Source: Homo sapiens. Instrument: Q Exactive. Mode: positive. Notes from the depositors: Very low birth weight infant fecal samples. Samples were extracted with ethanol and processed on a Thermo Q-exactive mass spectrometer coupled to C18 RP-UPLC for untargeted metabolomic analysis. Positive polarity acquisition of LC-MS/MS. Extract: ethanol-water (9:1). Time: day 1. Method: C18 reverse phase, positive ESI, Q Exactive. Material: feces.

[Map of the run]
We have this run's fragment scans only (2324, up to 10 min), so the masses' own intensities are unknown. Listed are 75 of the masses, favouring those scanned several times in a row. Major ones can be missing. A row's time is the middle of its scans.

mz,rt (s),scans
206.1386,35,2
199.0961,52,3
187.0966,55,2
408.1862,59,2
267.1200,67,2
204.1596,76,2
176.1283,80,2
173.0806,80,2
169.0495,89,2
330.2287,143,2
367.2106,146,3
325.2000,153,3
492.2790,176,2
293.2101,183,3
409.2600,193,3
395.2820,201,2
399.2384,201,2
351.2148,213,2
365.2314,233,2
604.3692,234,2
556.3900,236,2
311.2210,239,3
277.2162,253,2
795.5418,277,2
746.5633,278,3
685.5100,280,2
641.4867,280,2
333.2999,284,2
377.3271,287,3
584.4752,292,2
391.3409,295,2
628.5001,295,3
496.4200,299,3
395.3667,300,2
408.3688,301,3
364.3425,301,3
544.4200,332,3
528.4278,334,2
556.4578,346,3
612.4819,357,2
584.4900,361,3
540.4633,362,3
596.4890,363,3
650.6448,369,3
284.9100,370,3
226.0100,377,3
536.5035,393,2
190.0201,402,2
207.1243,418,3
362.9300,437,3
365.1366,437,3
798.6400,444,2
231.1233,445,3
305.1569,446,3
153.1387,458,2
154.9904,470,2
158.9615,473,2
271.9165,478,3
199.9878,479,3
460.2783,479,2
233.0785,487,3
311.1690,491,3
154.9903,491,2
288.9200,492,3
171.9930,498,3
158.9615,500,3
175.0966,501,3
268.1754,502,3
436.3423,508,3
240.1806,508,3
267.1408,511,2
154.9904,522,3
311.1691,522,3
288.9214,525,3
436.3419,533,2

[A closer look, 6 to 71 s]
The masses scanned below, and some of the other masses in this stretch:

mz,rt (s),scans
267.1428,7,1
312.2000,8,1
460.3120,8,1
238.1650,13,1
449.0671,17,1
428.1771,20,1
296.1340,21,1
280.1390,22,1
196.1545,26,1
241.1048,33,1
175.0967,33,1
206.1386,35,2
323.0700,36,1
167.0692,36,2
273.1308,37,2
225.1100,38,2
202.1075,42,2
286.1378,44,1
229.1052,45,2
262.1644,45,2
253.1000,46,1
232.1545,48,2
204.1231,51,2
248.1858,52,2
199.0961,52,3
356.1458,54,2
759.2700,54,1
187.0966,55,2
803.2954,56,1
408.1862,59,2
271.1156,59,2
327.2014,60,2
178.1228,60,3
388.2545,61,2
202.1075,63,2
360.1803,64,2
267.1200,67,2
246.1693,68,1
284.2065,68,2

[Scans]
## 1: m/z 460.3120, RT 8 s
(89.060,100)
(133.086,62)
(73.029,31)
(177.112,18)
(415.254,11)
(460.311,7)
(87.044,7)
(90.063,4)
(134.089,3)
Tentatively PEG-10EO, CCOCCOCCOCCOCCOCCOCCOCCOCCOCCO (C20H42O10, [M+NH4]+). Estimated probability 0.52.
Structure candidates for C20H42O10 [M+NH4]+, most likely first: PEG-10EO, CCOCCOCCOCCOCCOCCOCCOCCOCCOCCO (0.52); none of these (0.48)
Fragment ions: 73.029 C3H5O2+; 87.044 C4H7O2+; 89.060 C4H9O2+; 133.086 C6H13O3+; 177.112 C8H17O4+; 415.254 C18H39O10+ (loss of C2H7N); 460.311 C20H46NO10+ (precursor)

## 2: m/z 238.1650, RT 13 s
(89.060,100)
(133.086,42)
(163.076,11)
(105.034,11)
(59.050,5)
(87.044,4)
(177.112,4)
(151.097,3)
Ion formula C10H24NO5+; adduct and structure open. Estimated probability 1.00.
Structure candidates, most likely first: 15-Crown-5, C1COCCOCCOCCOCCO1 as [M+NH4]+ (0.24); 2-[2-[2-[2-(2-aminoethoxy)ethoxy]ethoxy]ethoxy]ethanol, NCCOCCOCCOCCOCCO as [M+H]+ (0.15); 2-[2-[2-(2-ethenoxyethoxy)ethoxy]ethoxy]ethanol, C=COCCOCCOCCOCCO as [M+NH4]+ (0.13); 2-methyl-1,3,6,9,12-pentaoxacyclotetradecane, CC1OCCOCCOCCOCCO1 as [M+NH4]+ (0.06); none of these (0.42)
Fragment ions: 59.050 C3H7O+ (loss of C7H17NO4); 87.044 C4H7O2+; 89.060 C4H9O2+ (loss of C6H15NO3); 105.034 C7H5O+; 133.086 C6H13O3+ (loss of C4H11NO2); 177.112 C8H17O4+ (loss of C2H7NO)

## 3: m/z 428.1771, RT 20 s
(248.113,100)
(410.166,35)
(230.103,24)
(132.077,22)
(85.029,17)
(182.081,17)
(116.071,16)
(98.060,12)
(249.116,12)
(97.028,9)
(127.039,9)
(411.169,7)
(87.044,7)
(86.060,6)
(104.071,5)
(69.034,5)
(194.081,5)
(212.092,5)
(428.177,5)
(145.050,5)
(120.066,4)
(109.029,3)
Ion C16H30NO12+, likely [M+H]+ of C16H29NO12; structure open. Estimated probability 0.92.
Structure candidates for C16H29NO12 [M+H]+, most likely first: O=C(O)CCCNCC1(O)OCC(O)C(OC2OC(CO)C(O)C(O)C2O)C1O (in silico) (0.06); O=C(O)CCCNCC1(O)OC(CO)C(OC2OC(CO)C(O)C(O)C2O)C1O (in silico) (0.04); none of these (0.90)
Fragment ions: 69.034 C4H5O+; 85.029 C4H5O2+; 86.060 C4H8NO+; 87.044 C4H7O2+; 97.028 C5H5O2+; 98.060 C5H8NO+; 104.071 C4H10NO2+; 116.071 C5H10NO2+; 127.039 C6H7O3+; 145.050 C6H9O4+; 182.081 C9H12NO3+; 194.081 C10H12NO3+; 212.092 C10H14NO4+; 230.103 C10H16NO5+ (loss of C6H14O7); 248.113 C10H18NO6+ (loss of C6H12O6); 410.166 C16H28NO11+ (loss of H2O); 428.177 C16H30NO12+ (precursor)

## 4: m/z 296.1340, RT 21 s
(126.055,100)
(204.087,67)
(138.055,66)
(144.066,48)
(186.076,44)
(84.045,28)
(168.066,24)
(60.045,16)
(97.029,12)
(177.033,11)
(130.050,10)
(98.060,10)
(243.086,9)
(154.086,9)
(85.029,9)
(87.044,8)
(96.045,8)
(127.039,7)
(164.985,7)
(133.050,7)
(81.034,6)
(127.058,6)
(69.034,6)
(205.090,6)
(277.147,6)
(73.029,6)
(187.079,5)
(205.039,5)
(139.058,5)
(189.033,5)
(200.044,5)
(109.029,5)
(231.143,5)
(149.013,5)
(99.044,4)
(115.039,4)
Ion C11H22NO8+, likely [M+H]+ of C11H21NO8; structure open. Estimated probability 0.95.
Fragment ions: 60.045 C2H6NO+; 69.034 C4H5O+; 73.029 C3H5O2+; 81.034 C5H5O+; 84.045 C4H6NO+; 85.029 C4H5O2+; 87.044 C4H7O2+; 96.045 C5H6NO+; 97.029 C5H5O2+; 98.060 C5H8NO+ (loss of C6H14O7); 99.044 C5H7O2+ (loss of C6H15NO6); 109.029 C6H5O2+; 115.039 C5H7O3+ (loss of C6H15NO5); 126.055 C6H8NO2+; 127.039 C6H7O3+; 130.050 C5H8NO3+ (loss of C6H14O5); 133.050 C5H9O4+ (loss of C6H13NO4); 138.055 C7H8NO2+; 144.066 C6H10NO3+ (loss of C5H12O5); 154.086 C8H12NO2+; 168.066 C8H10NO3+; 186.076 C8H12NO4+; 204.087 C8H14NO5+ (loss of C3H8O3); 243.086 C11H15O6+ (loss of 2 H2O + NH3)

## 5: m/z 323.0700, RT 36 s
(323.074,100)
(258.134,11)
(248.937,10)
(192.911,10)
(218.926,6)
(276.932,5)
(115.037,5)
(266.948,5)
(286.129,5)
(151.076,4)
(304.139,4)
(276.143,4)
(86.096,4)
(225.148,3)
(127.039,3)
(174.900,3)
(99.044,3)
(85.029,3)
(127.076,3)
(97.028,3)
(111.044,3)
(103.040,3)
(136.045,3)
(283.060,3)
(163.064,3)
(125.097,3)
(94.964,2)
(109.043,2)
Small ions: 127.076 C7H11O2+, 125.097 C8H13O+, 103.040 C4H7O3+, 86.096 C5H12N+, 85.029 C4H5O2+. Often a marker: 86.096 (leucine or isoleucine immonium); isomers are possible.

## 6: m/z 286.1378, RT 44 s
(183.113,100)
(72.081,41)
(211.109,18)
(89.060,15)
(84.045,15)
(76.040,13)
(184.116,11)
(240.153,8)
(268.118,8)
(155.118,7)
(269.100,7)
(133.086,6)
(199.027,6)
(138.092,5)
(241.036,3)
Ion formula C12H20N3O5+; adduct and structure open. Estimated probability 1.00.
Structure candidates for C12H21N3O6 [M+H-H2O]+, most likely first: Glu-Val-Gly, CC(C)C(NC(=O)C(N)CCC(=O)O)C(=O)NCC(=O)O (0.19); none of these (0.81)
Fragment ions: 72.081 C4H10N+; 76.040 C2H6NO2+; 84.045 C4H6NO+; 89.060 C4H9O2+ (loss of C8H11N3O3); 133.086 C6H13O3+ (loss of C6H7N3O2); 138.092 C8H12NO+ (loss of C4H8N2O4); 155.118 C8H15N2O+ (loss of C4H5NO4); 183.113 C9H15N2O2+ (loss of C3H5NO3); 211.109 C10H15N2O3+ (loss of C2H5NO2)

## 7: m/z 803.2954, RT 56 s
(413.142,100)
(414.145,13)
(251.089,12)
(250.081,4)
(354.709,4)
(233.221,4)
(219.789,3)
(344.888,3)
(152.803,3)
Ion C34H52NaO20+, likely [2M+Na]+ of C17H26O10; structure open. Another ion of the same compound would help confirm this. Estimated probability 0.91.
Fragment ions: 251.089 C11H16NaO5+

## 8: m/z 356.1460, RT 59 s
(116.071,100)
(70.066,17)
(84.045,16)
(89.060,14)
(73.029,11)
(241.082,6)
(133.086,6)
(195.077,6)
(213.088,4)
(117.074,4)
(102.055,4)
Ion C15H22N3O7+, likely [M+H]+ of C15H21N3O7; structure open. Estimated probability 0.72.
Structure candidates, most likely first: Glu-Glu-Pro, NC(CCC(=O)O)C(=O)NC(CCC(=O)O)C(=O)N1CCCC1C(=O)O as [M+H-H2O]+ (0.18); O=C(O)CCC(NC(=O)C1CCC(=O)N1)C(=O)N1CCCC1C(=O)O as [M+H]+ (in silico) (0.13); none of these (0.69)
Fragment ions: 70.066 C4H8N+; 73.029 C3H5O2+; 84.045 C4H6NO+; 89.060 C4H9O2+; 116.071 C5H10NO2+; 133.086 C6H13O3+; 195.077 C9H11N2O3+ (loss of C6H11NO4); 213.088 C9H13N2O4+ (loss of C6H9NO3); 241.082 C10H13N2O5+ (loss of C5H9NO2)

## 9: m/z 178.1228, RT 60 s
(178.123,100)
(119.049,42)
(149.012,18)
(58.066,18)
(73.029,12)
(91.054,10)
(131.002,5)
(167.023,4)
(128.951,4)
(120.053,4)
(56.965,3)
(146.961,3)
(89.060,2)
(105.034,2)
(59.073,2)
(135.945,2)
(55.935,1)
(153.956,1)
Ion C11H16NO+, likely [M]+ of C11H16NO; structure open. Estimated probability 0.81.
Structure candidates for C11H16NO [M]+, most likely first: trimethyl(phenacyl)azanium, C[N+](C)(C)CC(=O)c1ccccc1 (0.51); none of these (0.49)
Fragment ions: 58.066 C3H8N+ (loss of C8H8O); 91.054 C7H7+ (loss of C4H9NO); 105.034 C7H5O+ (loss of C4H11N); 119.049 C8H7O+ (loss of C3H9N); 178.123 C11H16NO+ (precursor)

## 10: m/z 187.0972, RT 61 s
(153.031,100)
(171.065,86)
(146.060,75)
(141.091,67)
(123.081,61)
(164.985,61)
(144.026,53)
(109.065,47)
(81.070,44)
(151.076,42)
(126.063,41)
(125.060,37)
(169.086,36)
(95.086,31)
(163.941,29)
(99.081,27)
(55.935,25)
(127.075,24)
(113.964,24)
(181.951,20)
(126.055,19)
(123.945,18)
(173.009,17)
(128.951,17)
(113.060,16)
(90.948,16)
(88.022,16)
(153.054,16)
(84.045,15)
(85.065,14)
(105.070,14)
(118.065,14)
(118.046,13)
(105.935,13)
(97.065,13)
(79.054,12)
Ion C9H15O4+, likely [M+H]+ of C9H14O4; structure open. Much of the strong signal is not assigned to this ion.

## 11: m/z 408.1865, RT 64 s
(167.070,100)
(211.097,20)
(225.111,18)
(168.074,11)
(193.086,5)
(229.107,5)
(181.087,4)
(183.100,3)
Appears at about the same time as scan 7, and the two masses fit one molecule, C17H26O10, as [2M+Na]+ there and [M+NH4]+ here. Tentatively COc1cc(CC(O)CO)cc(OC)c1OC1OC(CO)C(O)C(O)C1O or a related isomer (C17H26O10, [M+NH4]+). Estimated probability 0.52.
Fragment ions: 167.070 C9H11O3+; 193.086 C11H13O3+; 211.097 C11H15O4+ (loss of C6H15NO6); 229.107 C11H17O5+ (loss of C6H13NO5)

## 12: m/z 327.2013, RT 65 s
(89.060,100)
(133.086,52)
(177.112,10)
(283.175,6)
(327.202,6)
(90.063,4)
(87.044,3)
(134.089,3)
Tentatively heptaethylene glycol, OCCOCCOCCOCCOCCOCCOCCO (C14H30O8, [M+H]+). Estimated probability 0.59. Likely class: Organooxygen compounds.
Structure candidates for C14H30O8 [M+H]+, most likely first: heptaethylene glycol, OCCOCCOCCOCCOCCOCCOCCO (0.59); none of these (0.41)
Fragment ions: 89.060 C4H9O2+; 133.086 C6H13O3+ (loss of C8H18O5); 177.112 C8H17O4+ (loss of C6H14O4); 283.175 C12H27O7+ (loss of C2H4O); 327.202 C14H31O8+ (precursor)

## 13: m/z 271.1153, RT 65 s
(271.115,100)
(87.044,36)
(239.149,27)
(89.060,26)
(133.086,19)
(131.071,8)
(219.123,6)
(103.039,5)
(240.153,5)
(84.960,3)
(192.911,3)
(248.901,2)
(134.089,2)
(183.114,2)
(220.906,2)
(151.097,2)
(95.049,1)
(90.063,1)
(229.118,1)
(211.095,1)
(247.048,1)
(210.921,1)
Ion formula probably C11H20NaO6+. Another ion of the same compound would help confirm this. Estimated probability 0.73.
Fragment ions: 87.044 C4H7O2+ (loss of C7H13NaO4); 89.060 C4H9O2+ (loss of C7H11NaO4); 103.039 C4H7O3+ (loss of C7H13NaO3); 131.071 C6H11O3+ (loss of C5H9NaO3); 133.086 C6H13O3+ (loss of C5H7NaO3); 151.097 C6H15O4+ (loss of C5H5NaO2); 219.123 C10H19O5+ (loss of CHNaO); 271.115 C11H20NaO6+ (precursor)

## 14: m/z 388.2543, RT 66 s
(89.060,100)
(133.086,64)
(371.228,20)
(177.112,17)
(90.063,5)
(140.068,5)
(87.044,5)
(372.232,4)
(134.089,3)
Likely Octaethylene glycol, OCCOCCOCCOCCOCCOCCOCCOCCO (C16H34O9, [M+NH4]+). Estimated probability 0.90.
Structure candidates for C16H34O9 [M+NH4]+, most likely first: Octaethylene glycol, OCCOCCOCCOCCOCCOCCOCCOCCO (0.90); none of these (0.10)
Fragment ions: 87.044 C4H7O2+; 89.060 C4H9O2+; 133.086 C6H13O3+; 177.112 C8H17O4+; 371.228 C16H35O9+ (loss of NH3)

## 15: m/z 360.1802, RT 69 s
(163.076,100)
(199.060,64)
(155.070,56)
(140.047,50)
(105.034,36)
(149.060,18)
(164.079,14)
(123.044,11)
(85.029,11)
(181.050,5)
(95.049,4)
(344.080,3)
Ion formula probably C20H26NO5+. Estimated probability 0.81.
Structure candidates for C20H22O5 [M+NH4]+, most likely first: Di(propylene glycol) dibenzoate, CC(COCC(C)OC(=O)c1ccccc1)OC(=O)c1ccccc1 (0.32); 2-(2-benzoyloxypropoxy)propyl benzoate, CC(COC(=O)c1ccccc1)OCC(C)OC(=O)c1ccccc1 (0.10); 3-(3-benzoyloxypropoxy)propyl benzoate, O=C(OCCCOCCCOC(=O)c1ccccc1)c1ccccc1 (0.09); 2-(1-benzoyloxypropan-2-yloxy)propyl benzoate, CC(COC(=O)c1ccccc1)OC(C)COC(=O)c1ccccc1 (0.04); none of these (0.45)
Fragment ions: 85.029 C4H5O2+; 95.049 C6H7O+; 105.034 C7H5O+; 123.044 C7H7O2+; 140.047 C7H8O3+•; 149.060 C9H9O2+; 155.070 C8H11O3+; 163.076 C10H11O2+ (loss of C10H15NO3); 181.050 C9H9O4+ (loss of C11H17NO); 199.060 C9H11O5+ (loss of C11H15N)

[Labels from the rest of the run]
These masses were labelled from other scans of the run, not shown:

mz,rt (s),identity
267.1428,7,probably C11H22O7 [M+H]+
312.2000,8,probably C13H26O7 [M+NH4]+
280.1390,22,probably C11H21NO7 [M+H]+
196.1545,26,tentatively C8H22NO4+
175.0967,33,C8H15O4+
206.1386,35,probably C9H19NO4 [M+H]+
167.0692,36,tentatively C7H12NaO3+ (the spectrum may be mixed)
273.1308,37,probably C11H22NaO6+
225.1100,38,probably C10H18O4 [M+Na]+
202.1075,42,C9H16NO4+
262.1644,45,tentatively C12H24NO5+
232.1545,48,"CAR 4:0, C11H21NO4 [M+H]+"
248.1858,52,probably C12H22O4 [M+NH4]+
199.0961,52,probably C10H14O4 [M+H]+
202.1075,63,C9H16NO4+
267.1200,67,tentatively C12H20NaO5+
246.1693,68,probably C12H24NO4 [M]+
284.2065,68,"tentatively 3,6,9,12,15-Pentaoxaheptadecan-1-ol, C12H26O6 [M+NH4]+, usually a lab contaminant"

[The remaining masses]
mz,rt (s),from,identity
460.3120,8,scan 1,"tentatively PEG-10EO, C20H42O10 [M+NH4]+, usually a lab contaminant"
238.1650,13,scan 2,C10H24NO5+
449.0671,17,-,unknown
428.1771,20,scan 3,probably C16H29NO12 [M+H]+
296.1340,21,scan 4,probably C11H21NO8 [M+H]+
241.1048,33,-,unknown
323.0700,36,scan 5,unknown
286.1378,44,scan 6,C12H20N3O5+
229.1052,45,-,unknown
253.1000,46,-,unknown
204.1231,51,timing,probably [M+NH4]+ of the molecule that gives 187.0966 (C9H14O4)
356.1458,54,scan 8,probably C15H21N3O7 [M+H]+
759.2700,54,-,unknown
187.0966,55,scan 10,probably C9H14O4 [M+H]+ (the spectrum may be mixed)
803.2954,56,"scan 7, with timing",probably [2M+Na]+ of the molecule that gives 408.1862 (tentatively COc1cc(CC(O)CO)cc(OC)c1OC1OC(CO)C(O)C(O)C1O or an isomer)
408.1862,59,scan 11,"tentatively COc1cc(CC(O)CO)cc(OC)c1OC1OC(CO)C(O)C(O)C1O or an isomer, C17H26O10 [M+NH4]+"
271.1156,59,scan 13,tentatively C11H20NaO6+
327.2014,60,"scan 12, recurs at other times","tentatively heptaethylene glycol, C14H30O8 [M+H]+, usually a lab contaminant (perhaps background, or a peak's tail)"
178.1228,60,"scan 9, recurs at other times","probably C11H16NO [M]+ (perhaps background, or a peak's tail)"
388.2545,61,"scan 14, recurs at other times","likely Octaethylene glycol, C16H34O9 [M+NH4]+, usually a lab contaminant (perhaps background, or a peak's tail)"
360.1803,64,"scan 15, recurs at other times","tentatively C20H26NO5+ (perhaps background, or a peak's tail)"

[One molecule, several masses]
- At 55 s, 2 masses probably come from one molecule, C9H14O4: 187.0966 [M+H]+ and 204.1231 [M+NH4]+.
- At 59 s, 2 masses probably come from one molecule, tentatively COc1cc(CC(O)CO)cc(OC)c1OC1OC(CO)C(O)C(O)C1O or an isomer (C17H26O10): 408.1862 [M+NH4]+ and 803.2954 [2M+Na]+.